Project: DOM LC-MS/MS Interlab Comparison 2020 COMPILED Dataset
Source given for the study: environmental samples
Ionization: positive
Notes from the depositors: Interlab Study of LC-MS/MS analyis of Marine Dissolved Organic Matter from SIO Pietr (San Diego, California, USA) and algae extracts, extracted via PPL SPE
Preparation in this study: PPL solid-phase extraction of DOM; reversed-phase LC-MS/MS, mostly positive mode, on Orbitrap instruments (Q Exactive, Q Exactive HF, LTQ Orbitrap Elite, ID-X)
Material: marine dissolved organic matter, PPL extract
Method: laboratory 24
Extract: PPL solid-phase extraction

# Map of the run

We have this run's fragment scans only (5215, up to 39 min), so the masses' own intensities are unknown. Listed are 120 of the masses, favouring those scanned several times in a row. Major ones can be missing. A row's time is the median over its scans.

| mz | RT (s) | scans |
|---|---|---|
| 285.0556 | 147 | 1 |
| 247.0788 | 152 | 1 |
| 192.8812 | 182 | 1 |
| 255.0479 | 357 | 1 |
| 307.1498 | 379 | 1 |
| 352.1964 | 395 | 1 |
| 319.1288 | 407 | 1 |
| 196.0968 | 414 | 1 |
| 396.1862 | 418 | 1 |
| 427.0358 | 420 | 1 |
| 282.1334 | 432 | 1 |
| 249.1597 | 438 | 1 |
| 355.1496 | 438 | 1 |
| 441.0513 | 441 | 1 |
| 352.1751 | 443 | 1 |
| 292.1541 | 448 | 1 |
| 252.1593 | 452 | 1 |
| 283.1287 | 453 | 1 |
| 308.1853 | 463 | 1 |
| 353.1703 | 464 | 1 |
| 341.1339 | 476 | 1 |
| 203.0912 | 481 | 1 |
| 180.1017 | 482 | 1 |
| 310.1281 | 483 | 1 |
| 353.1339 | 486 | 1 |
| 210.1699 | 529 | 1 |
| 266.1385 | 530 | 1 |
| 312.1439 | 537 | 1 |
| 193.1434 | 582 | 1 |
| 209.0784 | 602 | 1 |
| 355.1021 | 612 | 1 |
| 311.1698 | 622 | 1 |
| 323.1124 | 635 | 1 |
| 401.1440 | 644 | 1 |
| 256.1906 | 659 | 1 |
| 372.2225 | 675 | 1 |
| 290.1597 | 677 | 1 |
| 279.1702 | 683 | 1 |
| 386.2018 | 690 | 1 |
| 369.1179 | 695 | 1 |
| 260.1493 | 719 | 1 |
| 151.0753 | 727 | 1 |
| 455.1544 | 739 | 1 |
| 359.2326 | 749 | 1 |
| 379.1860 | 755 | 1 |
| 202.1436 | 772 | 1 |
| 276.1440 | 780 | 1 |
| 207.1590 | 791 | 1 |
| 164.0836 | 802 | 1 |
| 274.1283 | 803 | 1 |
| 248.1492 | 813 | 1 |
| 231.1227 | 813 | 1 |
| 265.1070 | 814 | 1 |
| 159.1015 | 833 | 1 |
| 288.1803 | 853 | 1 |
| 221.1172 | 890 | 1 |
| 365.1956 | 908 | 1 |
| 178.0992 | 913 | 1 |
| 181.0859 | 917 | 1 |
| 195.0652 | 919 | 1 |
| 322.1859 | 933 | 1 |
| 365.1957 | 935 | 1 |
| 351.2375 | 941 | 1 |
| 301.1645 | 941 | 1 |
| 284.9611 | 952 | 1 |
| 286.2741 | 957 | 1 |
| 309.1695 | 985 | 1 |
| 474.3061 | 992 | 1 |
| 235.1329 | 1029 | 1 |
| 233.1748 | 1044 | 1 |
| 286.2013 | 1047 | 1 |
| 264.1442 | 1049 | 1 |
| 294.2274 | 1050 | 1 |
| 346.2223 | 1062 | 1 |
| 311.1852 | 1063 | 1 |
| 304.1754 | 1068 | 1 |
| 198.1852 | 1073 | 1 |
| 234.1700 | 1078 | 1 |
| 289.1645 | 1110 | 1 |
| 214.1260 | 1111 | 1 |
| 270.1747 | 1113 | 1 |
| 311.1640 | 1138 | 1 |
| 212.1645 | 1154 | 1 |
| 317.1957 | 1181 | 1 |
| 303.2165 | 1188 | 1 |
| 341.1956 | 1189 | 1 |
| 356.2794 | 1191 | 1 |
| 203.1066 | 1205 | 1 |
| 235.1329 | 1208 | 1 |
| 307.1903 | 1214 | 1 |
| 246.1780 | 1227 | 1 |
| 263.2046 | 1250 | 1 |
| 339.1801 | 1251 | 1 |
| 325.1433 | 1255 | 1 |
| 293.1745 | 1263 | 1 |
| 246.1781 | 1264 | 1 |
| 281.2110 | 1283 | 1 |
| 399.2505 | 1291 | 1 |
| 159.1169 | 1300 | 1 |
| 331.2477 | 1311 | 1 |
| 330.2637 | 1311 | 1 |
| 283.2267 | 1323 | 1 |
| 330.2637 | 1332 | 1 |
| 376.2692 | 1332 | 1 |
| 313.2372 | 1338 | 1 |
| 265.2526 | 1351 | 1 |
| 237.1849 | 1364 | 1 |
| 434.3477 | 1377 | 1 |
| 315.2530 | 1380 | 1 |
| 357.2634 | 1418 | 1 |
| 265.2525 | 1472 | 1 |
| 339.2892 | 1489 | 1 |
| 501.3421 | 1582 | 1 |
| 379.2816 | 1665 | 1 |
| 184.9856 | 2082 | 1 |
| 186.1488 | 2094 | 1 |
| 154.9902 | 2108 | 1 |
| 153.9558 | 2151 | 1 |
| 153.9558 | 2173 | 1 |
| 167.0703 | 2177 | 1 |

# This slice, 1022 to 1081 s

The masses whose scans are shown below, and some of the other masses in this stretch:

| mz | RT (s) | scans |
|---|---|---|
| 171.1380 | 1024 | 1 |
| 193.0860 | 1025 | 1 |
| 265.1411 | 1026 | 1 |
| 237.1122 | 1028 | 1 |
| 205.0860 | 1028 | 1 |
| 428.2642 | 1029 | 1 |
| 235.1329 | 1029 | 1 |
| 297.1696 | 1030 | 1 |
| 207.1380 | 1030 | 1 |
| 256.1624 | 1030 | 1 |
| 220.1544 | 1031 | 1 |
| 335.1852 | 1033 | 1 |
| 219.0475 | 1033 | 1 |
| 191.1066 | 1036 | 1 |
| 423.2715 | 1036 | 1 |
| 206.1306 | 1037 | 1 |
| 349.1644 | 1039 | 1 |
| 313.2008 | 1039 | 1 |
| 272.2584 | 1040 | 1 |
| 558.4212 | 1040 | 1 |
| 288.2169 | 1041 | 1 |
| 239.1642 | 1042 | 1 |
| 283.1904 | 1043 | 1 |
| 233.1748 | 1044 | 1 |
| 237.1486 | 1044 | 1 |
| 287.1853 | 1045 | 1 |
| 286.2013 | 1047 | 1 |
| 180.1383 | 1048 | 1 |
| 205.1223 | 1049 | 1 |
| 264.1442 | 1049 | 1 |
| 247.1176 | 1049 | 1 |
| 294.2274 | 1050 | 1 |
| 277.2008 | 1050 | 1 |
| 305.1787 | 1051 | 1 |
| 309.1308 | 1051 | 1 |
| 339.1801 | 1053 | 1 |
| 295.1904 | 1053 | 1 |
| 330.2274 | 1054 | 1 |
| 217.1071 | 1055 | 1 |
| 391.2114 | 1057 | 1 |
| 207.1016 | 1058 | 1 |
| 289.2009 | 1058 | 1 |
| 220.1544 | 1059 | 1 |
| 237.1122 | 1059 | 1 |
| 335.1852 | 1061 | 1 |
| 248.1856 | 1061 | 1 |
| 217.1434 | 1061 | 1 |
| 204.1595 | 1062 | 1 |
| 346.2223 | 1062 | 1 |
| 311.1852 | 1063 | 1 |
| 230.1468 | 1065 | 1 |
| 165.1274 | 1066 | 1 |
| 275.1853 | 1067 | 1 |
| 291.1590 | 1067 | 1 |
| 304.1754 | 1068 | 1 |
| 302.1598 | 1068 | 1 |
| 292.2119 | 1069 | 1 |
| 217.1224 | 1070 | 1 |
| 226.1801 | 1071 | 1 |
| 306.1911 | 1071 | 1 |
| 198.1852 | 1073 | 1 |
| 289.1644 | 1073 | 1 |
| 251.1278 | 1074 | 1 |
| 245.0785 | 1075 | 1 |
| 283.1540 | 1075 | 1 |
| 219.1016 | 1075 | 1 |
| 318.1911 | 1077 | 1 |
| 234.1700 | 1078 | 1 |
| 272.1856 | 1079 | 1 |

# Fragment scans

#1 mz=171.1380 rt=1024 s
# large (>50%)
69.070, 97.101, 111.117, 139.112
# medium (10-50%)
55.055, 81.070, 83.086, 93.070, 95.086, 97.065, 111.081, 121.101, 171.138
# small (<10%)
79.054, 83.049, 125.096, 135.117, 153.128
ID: Tentatively the lipid FA 9:1 methyl ester (C10H18O2, [M+H]+).
Annotated peaks: 171.138 = precursor; 153.128 = C10H17O+; 139.112 = C9H15O+; 135.117 = C10H15+; 125.096 = C8H13O+; 121.101 = C9H13+; 111.117 = C8H15+; 111.081 = C7H11O+; 97.101 = C7H13+; 97.065 = C6H9O+; 95.086 = C7H11+; 93.070 = C7H9+; 83.086 = C6H11+; 83.049 = C5H7O+; 81.070 = C6H9+; 79.054 = C6H7+; 69.070 = C5H9+; 55.055 = C4H7+

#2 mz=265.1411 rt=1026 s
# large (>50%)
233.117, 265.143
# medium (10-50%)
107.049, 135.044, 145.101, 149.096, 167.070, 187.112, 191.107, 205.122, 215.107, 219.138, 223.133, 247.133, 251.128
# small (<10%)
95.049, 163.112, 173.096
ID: Small ions: 95.049 C6H7O+.

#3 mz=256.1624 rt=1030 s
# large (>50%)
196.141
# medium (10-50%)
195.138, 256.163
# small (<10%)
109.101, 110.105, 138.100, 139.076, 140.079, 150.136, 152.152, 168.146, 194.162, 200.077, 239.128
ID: Composition C14H23O4+; not identified further. The selected precursor is its M+1 isotope peak.

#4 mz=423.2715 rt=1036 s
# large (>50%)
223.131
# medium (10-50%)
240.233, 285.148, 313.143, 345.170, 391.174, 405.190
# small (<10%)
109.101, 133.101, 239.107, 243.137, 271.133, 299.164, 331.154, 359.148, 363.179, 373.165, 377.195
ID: Best ion formula, uncertain: C22H40NaO6+. This ion alone may not settle the call.
Annotated peaks: 223.131 = C11H20NaO3+; 133.101 = C10H13+; 109.101 = C8H13+

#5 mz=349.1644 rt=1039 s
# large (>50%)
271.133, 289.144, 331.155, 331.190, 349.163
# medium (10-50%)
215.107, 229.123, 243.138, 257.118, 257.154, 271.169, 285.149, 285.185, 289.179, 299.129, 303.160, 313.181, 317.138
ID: Composition C19H25O6+; not identified further.
Annotated peaks: 349.163 = precursor; 331.155 = C19H23O5+; 317.138 = C18H21O5+; 303.160 = C18H23O4+; 289.144 = C17H21O4+; 285.149 = C18H21O3+; 271.169 = C18H23O2+; 271.133 = C17H19O3+; 257.154 = C17H21O2+; 257.118 = C16H17O3+; 243.138 = C16H19O2+; 229.123 = C15H17O2+; 215.107 = C14H15O2+

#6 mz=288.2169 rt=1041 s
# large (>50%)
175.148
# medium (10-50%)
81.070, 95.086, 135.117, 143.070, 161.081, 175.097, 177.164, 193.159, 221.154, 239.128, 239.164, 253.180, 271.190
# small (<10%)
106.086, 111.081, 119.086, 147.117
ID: Composition C15H30NO4+; not identified further.
Annotated peaks: 271.190 = C15H27O4+; 253.180 = C15H25O3+; 239.164 = C14H23O3+; 221.154 = C14H21O2+; 193.159 = C13H21O+; 177.164 = C13H21+; 175.148 = C13H19+; 175.097 = C8H15O4+; 161.081 = C7H13O4+; 147.117 = C11H15+; 143.070 = C7H11O3+; 135.117 = C10H15+; 119.086 = C9H11+; 111.081 = C7H11O+; 95.086 = C7H11+; 81.070 = C6H9+

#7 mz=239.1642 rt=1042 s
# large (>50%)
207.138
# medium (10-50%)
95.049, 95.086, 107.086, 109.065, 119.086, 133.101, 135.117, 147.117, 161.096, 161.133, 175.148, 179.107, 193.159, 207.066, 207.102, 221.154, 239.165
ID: Composition C14H23O3+; not identified further.
Annotated peaks: 239.165 = precursor; 221.154 = C14H21O2+; 207.138 = C13H19O2+; 193.159 = C13H21O+; 179.107 = C11H15O2+; 175.148 = C13H19+; 161.133 = C12H17+; 161.096 = C11H13O+; 147.117 = C11H15+; 135.117 = C10H15+; 133.101 = C10H13+; 119.086 = C9H11+; 109.065 = C7H9O+; 107.086 = C8H11+; 95.086 = C7H11+; 95.049 = C6H7O+

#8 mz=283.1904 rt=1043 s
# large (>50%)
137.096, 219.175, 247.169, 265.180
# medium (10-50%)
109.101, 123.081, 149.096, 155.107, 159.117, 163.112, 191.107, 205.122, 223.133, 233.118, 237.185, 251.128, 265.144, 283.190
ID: Composition C16H27O4+; not identified further.
Annotated peaks: 283.190 = precursor; 265.180 = C16H25O3+; 247.169 = C16H23O2+; 237.185 = C15H25O2+; 223.133 = C13H19O3+; 219.175 = C15H23O+; 205.122 = C13H17O2+; 163.112 = C11H15O+; 155.107 = C9H15O2+; 149.096 = C10H13O+; 137.096 = C9H13O+; 123.081 = C8H11O+; 109.101 = C8H13+

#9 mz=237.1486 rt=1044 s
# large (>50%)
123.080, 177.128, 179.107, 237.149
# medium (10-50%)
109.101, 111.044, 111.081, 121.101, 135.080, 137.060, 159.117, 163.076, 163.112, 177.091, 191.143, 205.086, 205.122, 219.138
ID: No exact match. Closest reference: Eremofortin B, C=C(C)C1CC2(C)C(=CC1=O)C1OC1C(O)C2C ([M+H]+ 249.1485), shifted by -12.0000 (-C). Formula C14H20O3, [M+H]+. The formula is firmer than the structure.
Annotated peaks: 237.149 = precursor; 219.138 = C14H19O2+; 191.143 = C13H19O+; 179.107 = C11H15O2+; 177.128 = C12H17O+; 177.091 = C11H13O2+; 163.112 = C11H15O+; 163.076 = C10H11O2+; 159.117 = C12H15+; 137.060 = C8H9O2+; 135.080 = C9H11O+; 123.080 = C8H11O+; 121.101 = C9H13+; 111.081 = C7H11O+; 109.101 = C8H13+

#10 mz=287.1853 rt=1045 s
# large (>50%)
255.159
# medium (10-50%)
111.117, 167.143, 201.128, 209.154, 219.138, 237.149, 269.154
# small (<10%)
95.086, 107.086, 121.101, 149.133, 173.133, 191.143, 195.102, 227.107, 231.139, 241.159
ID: Likely formula C15H26O5 ([M+H]+, ion C15H27O5+).
Annotated peaks: 255.159 = C14H23O4+; 237.149 = C14H21O3+; 219.138 = C14H19O2+; 209.154 = C13H21O2+; 201.128 = C14H17O+; 191.143 = C13H19O+; 173.133 = C13H17+; 167.143 = C11H19O+; 149.133 = C11H17+; 121.101 = C9H13+; 111.117 = C8H15+; 107.086 = C8H11+; 95.086 = C7H11+

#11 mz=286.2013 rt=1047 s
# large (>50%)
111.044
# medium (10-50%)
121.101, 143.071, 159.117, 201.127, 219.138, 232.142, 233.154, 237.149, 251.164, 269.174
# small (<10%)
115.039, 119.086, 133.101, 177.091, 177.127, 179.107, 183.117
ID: Composition C15H28NO4+; not identified further.
Annotated peaks: 269.174 = C15H25O4+; 251.164 = C15H23O3+; 237.149 = C14H21O3+; 233.154 = C15H21O2+; 219.138 = C14H19O2+; 201.127 = C14H17O+; 183.117 = C14H15+; 177.127 = C12H17O+; 159.117 = C12H15+; 143.071 = C7H11O3+; 133.101 = C10H13+; 121.101 = C9H13+; 119.086 = C9H11+; 115.039 = C5H7O3+; 111.044 = C6H7O2+

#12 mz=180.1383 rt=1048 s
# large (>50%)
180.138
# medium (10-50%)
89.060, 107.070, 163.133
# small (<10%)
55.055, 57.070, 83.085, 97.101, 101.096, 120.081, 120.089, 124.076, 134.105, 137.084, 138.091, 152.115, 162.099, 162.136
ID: Best ion formula, uncertain: C11H18NO+.

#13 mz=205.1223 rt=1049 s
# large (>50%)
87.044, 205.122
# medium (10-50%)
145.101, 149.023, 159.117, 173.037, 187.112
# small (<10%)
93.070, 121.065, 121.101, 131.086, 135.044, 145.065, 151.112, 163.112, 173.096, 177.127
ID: Composition C13H17O2+; not identified further.
Annotated peaks: 205.122 = precursor; 187.112 = C13H15O+; 177.127 = C12H17O+; 173.096 = C12H13O+; 163.112 = C11H15O+; 159.117 = C12H15+; 151.112 = C10H15O+; 145.101 = C11H13+; 145.065 = C10H9O+; 135.044 = C8H7O2+; 131.086 = C10H11+; 121.101 = C9H13+; 121.065 = C8H9O+; 93.070 = C7H9+; 87.044 = C4H7O2+

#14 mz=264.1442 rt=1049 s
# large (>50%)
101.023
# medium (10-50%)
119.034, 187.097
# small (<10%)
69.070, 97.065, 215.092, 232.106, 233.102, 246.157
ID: Composition C11H22NO6+; not identified further.
Annotated peaks: 233.102 = C10H17O6+; 215.092 = C10H15O5+; 187.097 = C9H15O4+; 119.034 = C4H7O4+; 101.023 = C4H5O3+; 97.065 = C6H9O+; 69.070 = C5H9+

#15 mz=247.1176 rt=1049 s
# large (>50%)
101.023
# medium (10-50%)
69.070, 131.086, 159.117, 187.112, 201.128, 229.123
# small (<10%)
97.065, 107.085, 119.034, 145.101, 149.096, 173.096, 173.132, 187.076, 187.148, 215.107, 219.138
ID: Likely formula C11H18O6 ([M+H]+, ion C11H19O6+).
Annotated peaks: 149.096 = C10H13O+; 131.086 = C10H11+; 119.034 = C4H7O4+; 107.085 = C8H11+; 101.023 = C4H5O3+; 97.065 = C6H9O+; 69.070 = C5H9+

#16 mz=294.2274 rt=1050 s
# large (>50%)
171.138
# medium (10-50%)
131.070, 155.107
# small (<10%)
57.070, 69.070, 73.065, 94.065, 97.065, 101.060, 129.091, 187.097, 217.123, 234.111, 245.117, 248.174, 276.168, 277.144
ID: Best ion formula, uncertain: C14H32NO5+. This ion alone may not settle the call. Much of the strong signal is not assigned to this ion.

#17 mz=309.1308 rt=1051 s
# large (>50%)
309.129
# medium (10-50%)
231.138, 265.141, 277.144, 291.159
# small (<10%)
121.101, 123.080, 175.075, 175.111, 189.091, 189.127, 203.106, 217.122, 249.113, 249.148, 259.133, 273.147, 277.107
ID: Composition C14H22NaO6+; not identified further. This ion alone may not settle the call.
Annotated peaks: 309.129 = precursor; 265.141 = C13H22NaO4+; 249.113 = C14H17O4+; 217.122 = C14H17O2+; 189.127 = C13H17O+; 189.091 = C12H13O2+; 175.111 = C12H15O+; 175.075 = C11H11O2+; 123.080 = C8H11O+; 121.101 = C9H13+

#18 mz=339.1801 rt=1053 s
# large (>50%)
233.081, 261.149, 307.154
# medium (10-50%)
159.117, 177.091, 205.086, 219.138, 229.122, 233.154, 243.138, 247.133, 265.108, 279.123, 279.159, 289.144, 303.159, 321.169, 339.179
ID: Likely formula C18H26O6 ([M+H]+, ion C18H27O6+).
Annotated peaks: 339.179 = precursor; 321.169 = C18H25O5+; 307.154 = C17H23O5+; 303.159 = C18H23O4+; 289.144 = C17H21O4+; 279.159 = C16H23O4+; 279.123 = C15H19O5+; 265.108 = C14H17O5+; 261.149 = C16H21O3+; 247.133 = C15H19O3+; 243.138 = C16H19O2+; 233.154 = C15H21O2+; 229.122 = C15H17O2+; 219.138 = C14H19O2+; 205.086 = C12H13O3+; 177.091 = C11H13O2+; 159.117 = C12H15+

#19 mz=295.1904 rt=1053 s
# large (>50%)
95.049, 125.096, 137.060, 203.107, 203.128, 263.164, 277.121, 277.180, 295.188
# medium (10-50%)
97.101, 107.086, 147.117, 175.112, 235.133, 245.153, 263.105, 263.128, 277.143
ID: Composition C17H27O4+; not identified further.
Annotated peaks: 295.188 = precursor; 277.180 = C17H25O3+; 263.164 = C16H23O3+; 245.153 = C16H21O2+; 235.133 = C14H19O3+; 203.128 = C10H19O4+; 175.112 = C12H15O+; 147.117 = C11H15+; 137.060 = C8H9O2+; 125.096 = C8H13O+; 107.086 = C8H11+; 97.101 = C7H13+; 95.049 = C6H7O+

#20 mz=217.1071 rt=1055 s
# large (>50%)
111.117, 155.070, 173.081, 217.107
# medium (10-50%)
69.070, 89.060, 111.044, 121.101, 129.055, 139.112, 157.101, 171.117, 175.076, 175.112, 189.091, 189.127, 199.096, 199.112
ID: Likely formula C10H16O5 ([M+H]+, ion C10H17O5+). This scan alone may not settle the call.
Candidates, with the chance of each: 0.26 Lactone G (AA-DEG), O=C1CCCCC(=O)OCCOCCO1 as [M+H]+; 0.08 bis(2-hydroxyethyl) hexanedioate, O=C(CCCCC(=O)OCCO)OCCO as [M+H-H2O]+; 0.03 6-[2-(2-hydroxyethoxy)ethoxy]-6-oxohexanoic acid, O=C(O)CCCCC(=O)OCCOCCO as [M+H-H2O]+; 0.63 other
Annotated peaks: 217.107 = precursor; 199.096 = C10H15O4+; 173.081 = C8H13O4+; 155.070 = C8H11O3+; 139.112 = C9H15O+; 129.055 = C6H9O3+; 121.101 = C9H13+; 111.117 = C8H15+; 111.044 = C6H7O2+; 89.060 = C4H9O2+; 69.070 = C5H9+

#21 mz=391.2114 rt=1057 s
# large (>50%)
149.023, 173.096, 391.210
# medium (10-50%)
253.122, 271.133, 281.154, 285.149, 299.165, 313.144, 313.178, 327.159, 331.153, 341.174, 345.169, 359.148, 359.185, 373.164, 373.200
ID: Composition C22H31O6+; not identified further. Likely class: Prenol lipids.
Annotated peaks: 391.210 = precursor; 373.200 = C22H29O5+; 359.185 = C21H27O5+; 345.169 = C20H25O5+; 331.153 = C19H23O5+; 327.159 = C20H23O4+; 313.144 = C19H21O4+; 299.165 = C19H23O3+; 285.149 = C18H21O3+; 281.154 = C19H21O2+; 271.133 = C17H19O3+; 173.096 = C12H13O+; 149.023 = C8H5O3+

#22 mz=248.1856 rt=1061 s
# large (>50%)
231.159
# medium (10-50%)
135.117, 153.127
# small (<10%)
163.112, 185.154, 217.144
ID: Likely formula C12H22O4 ([M+NH4]+, ion C12H26NO4+).
Annotated peaks: 231.159 = C12H23O4+; 217.144 = C11H21O4+; 185.154 = C11H21O2+; 163.112 = C11H15O+; 153.127 = C10H17O+; 135.117 = C10H15+

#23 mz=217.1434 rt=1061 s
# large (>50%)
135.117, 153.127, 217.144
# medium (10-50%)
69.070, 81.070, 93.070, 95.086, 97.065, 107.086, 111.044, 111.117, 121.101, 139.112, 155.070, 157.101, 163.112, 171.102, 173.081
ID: [M+H]+ of C11H20O4; probably Undecanedioic acid, O=C(O)CCCCCCCCCC(=O)O or a near isomer.
Candidates for C11H20O4 [M+H]+, with the chance of each: 0.19 Undecanedioic acid, O=C(O)CCCCCCCCCC(=O)O; 0.81 other
Annotated peaks: 217.144 = precursor; 173.081 = C8H13O4+; 171.102 = C9H15O3+; 163.112 = C11H15O+; 155.070 = C8H11O3+; 153.127 = C10H17O+; 139.112 = C9H15O+; 135.117 = C10H15+; 121.101 = C9H13+; 111.117 = C8H15+; 111.044 = C6H7O2+; 107.086 = C8H11+; 97.065 = C6H9O+; 95.086 = C7H11+; 93.070 = C7H9+; 81.070 = C6H9+; 69.070 = C5H9+

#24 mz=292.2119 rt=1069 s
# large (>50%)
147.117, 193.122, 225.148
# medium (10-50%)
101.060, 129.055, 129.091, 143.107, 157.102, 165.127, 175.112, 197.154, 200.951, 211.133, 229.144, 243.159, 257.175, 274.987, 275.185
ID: Likely formula C14H26O5 ([M+NH4]+, ion C14H30NO5+).
Annotated peaks: 275.185 = C14H27O5+; 257.175 = C14H25O4+; 243.159 = C13H23O4+; 229.144 = C12H21O4+; 225.148 = C13H21O3+; 211.133 = C12H19O3+; 197.154 = C12H21O2+; 193.122 = C12H17O2+; 175.112 = C12H15O+; 165.127 = C11H17O+; 157.102 = C12H13+; 147.117 = C11H15+; 143.107 = C8H15O2+; 129.091 = C7H13O2+; 129.055 = C6H9O3+; 101.060 = C5H9O2+

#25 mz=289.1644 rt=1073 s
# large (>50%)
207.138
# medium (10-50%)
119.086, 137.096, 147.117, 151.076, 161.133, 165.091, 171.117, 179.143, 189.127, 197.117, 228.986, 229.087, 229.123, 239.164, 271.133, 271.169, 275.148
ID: Composition C14H25O6+; not identified further. This ion alone may not settle the call.
Annotated peaks: 275.148 = C13H23O6+; 207.138 = C13H19O2+; 197.117 = C11H17O3+; 189.127 = C13H17O+; 179.143 = C12H19O+; 171.117 = C13H15+; 161.133 = C12H17+; 151.076 = C9H11O2+; 147.117 = C11H15+; 137.096 = C9H13O+; 119.086 = C9H11+

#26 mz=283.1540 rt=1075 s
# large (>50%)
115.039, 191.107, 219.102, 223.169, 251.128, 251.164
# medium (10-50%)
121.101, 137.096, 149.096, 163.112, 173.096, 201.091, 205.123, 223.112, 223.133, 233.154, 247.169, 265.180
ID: Composition C15H23O5+; not identified further.
Annotated peaks: 251.128 = C14H19O4+; 223.133 = C13H19O3+; 219.102 = C13H15O3+; 205.123 = C13H17O2+; 201.091 = C13H13O2+; 191.107 = C12H15O2+; 173.096 = C12H13O+; 163.112 = C11H15O+; 149.096 = C10H13O+; 137.096 = C9H13O+; 121.101 = C9H13+; 115.039 = C5H7O3+

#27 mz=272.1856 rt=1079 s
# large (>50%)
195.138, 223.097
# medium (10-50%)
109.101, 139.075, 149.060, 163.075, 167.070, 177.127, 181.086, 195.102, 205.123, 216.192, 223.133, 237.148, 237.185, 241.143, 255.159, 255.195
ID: Best ion formula, uncertain: C14H26NO4+.
Annotated peaks: 255.159 = C14H23O4+; 241.143 = C13H21O4+; 237.148 = C14H21O3+; 223.133 = C13H19O3+; 205.123 = C13H17O2+; 195.138 = C12H19O2+; 195.102 = C11H15O3+; 177.127 = C12H17O+; 149.060 = C9H9O2+; 139.075 = C8H11O2+; 109.101 = C8H13+

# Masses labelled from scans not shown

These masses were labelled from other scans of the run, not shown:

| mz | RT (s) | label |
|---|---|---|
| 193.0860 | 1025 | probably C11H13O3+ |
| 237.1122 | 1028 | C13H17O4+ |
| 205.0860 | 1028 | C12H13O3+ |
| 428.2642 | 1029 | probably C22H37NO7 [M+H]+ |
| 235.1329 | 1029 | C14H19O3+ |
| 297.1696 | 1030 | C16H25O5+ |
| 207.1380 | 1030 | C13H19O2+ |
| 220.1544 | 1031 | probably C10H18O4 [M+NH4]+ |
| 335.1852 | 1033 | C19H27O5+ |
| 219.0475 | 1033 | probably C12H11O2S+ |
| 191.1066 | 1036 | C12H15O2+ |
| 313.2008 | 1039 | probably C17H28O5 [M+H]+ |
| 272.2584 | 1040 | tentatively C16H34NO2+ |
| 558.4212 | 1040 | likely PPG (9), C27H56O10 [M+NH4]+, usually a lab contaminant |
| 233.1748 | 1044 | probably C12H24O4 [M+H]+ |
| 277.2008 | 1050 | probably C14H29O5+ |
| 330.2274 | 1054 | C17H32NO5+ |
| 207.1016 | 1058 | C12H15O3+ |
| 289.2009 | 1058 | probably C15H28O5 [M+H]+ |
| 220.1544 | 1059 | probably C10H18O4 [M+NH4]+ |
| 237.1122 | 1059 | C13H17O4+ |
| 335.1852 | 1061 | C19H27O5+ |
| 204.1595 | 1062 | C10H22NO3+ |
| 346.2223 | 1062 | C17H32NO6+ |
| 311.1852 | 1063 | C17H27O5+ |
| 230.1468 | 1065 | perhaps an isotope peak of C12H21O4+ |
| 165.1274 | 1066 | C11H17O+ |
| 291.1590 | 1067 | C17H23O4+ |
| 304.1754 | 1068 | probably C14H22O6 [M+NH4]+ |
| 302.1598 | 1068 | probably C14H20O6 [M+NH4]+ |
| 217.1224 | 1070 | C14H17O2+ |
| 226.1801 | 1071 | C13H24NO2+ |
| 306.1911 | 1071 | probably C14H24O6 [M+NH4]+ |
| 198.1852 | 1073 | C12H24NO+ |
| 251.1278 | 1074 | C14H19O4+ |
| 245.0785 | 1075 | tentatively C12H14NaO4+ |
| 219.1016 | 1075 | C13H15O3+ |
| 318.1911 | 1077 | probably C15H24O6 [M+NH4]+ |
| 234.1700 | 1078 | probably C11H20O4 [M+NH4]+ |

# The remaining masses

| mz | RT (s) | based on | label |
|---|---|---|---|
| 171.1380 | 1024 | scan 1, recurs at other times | tentatively FA 9:1 methyl ester, C10H18O2 [M+H]+ (perhaps background, or a peak's tail) |
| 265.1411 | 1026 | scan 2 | unassigned |
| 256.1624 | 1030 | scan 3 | perhaps an isotope peak of C14H23O4+ |
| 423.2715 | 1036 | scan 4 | tentatively C22H40NaO6+ |
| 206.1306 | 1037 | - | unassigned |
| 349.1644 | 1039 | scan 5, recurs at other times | C19H25O6+ (perhaps background, or a peak's tail) |
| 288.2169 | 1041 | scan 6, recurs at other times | C15H30NO4+ (perhaps background, or a peak's tail) |
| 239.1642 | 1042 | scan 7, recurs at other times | C14H23O3+ (perhaps background, or a peak's tail) |
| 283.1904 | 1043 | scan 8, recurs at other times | C16H27O4+ (perhaps background, or a peak's tail) |
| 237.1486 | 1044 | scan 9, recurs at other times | probably C14H20O3 [M+H]+ (perhaps background, or a peak's tail) |
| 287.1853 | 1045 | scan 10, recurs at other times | probably C15H26O5 [M+H]+ (perhaps background, or a peak's tail) |
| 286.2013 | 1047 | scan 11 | C15H28NO4+ |
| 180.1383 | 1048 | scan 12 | tentatively C11H18NO+ |
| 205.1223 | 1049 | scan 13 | C13H17O2+ |
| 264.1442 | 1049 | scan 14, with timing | probably [M+NH4]+ of the molecule that gives 247.1176 (C11H18O6) |
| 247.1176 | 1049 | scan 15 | probably C11H18O6 [M+H]+ |
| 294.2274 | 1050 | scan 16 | tentatively C14H32NO5+ (the spectrum may be mixed) |
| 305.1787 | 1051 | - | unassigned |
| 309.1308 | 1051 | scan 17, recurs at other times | probably C14H22NaO6+ (perhaps background, or a peak's tail) |
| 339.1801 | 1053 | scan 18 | probably C18H26O6 [M+H]+ |
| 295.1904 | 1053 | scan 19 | C17H27O4+ |
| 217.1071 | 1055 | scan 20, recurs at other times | probably C10H16O5 [M+H]+ (perhaps background, or a peak's tail) |
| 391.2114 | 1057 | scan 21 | C22H31O6+ |
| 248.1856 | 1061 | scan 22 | probably C12H22O4 [M+NH4]+ |
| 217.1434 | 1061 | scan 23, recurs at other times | likely Undecanedioic acid or an isomer, C11H20O4 [M+H]+ (perhaps background, or a peak's tail) |
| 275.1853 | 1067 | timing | probably [M+H]+ of the molecule that gives 292.2119 (C14H26O5) |
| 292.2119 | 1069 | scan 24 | probably C14H26O5 [M+NH4]+ |
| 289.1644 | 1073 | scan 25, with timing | probably [M+H]+ of the molecule that gives 306.1911 (C14H24O6) |
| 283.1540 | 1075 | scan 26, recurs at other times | C15H23O5+ (perhaps background, or a peak's tail) |
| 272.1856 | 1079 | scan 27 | tentatively C14H26NO4+ |

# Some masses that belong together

- At 1049 s, 2 masses probably come from one molecule, C11H18O6: 247.1176 [M+H]+ and 264.1442 [M+NH4]+.
- At 1069 s, 2 masses probably come from one molecule, C14H26O5: 292.2119 [M+NH4]+ and 275.1853 [M+H]+.
- At 1071 s, 2 masses probably come from one molecule, C14H24O6: 306.1911 [M+NH4]+ and 289.1644 [M+H]+.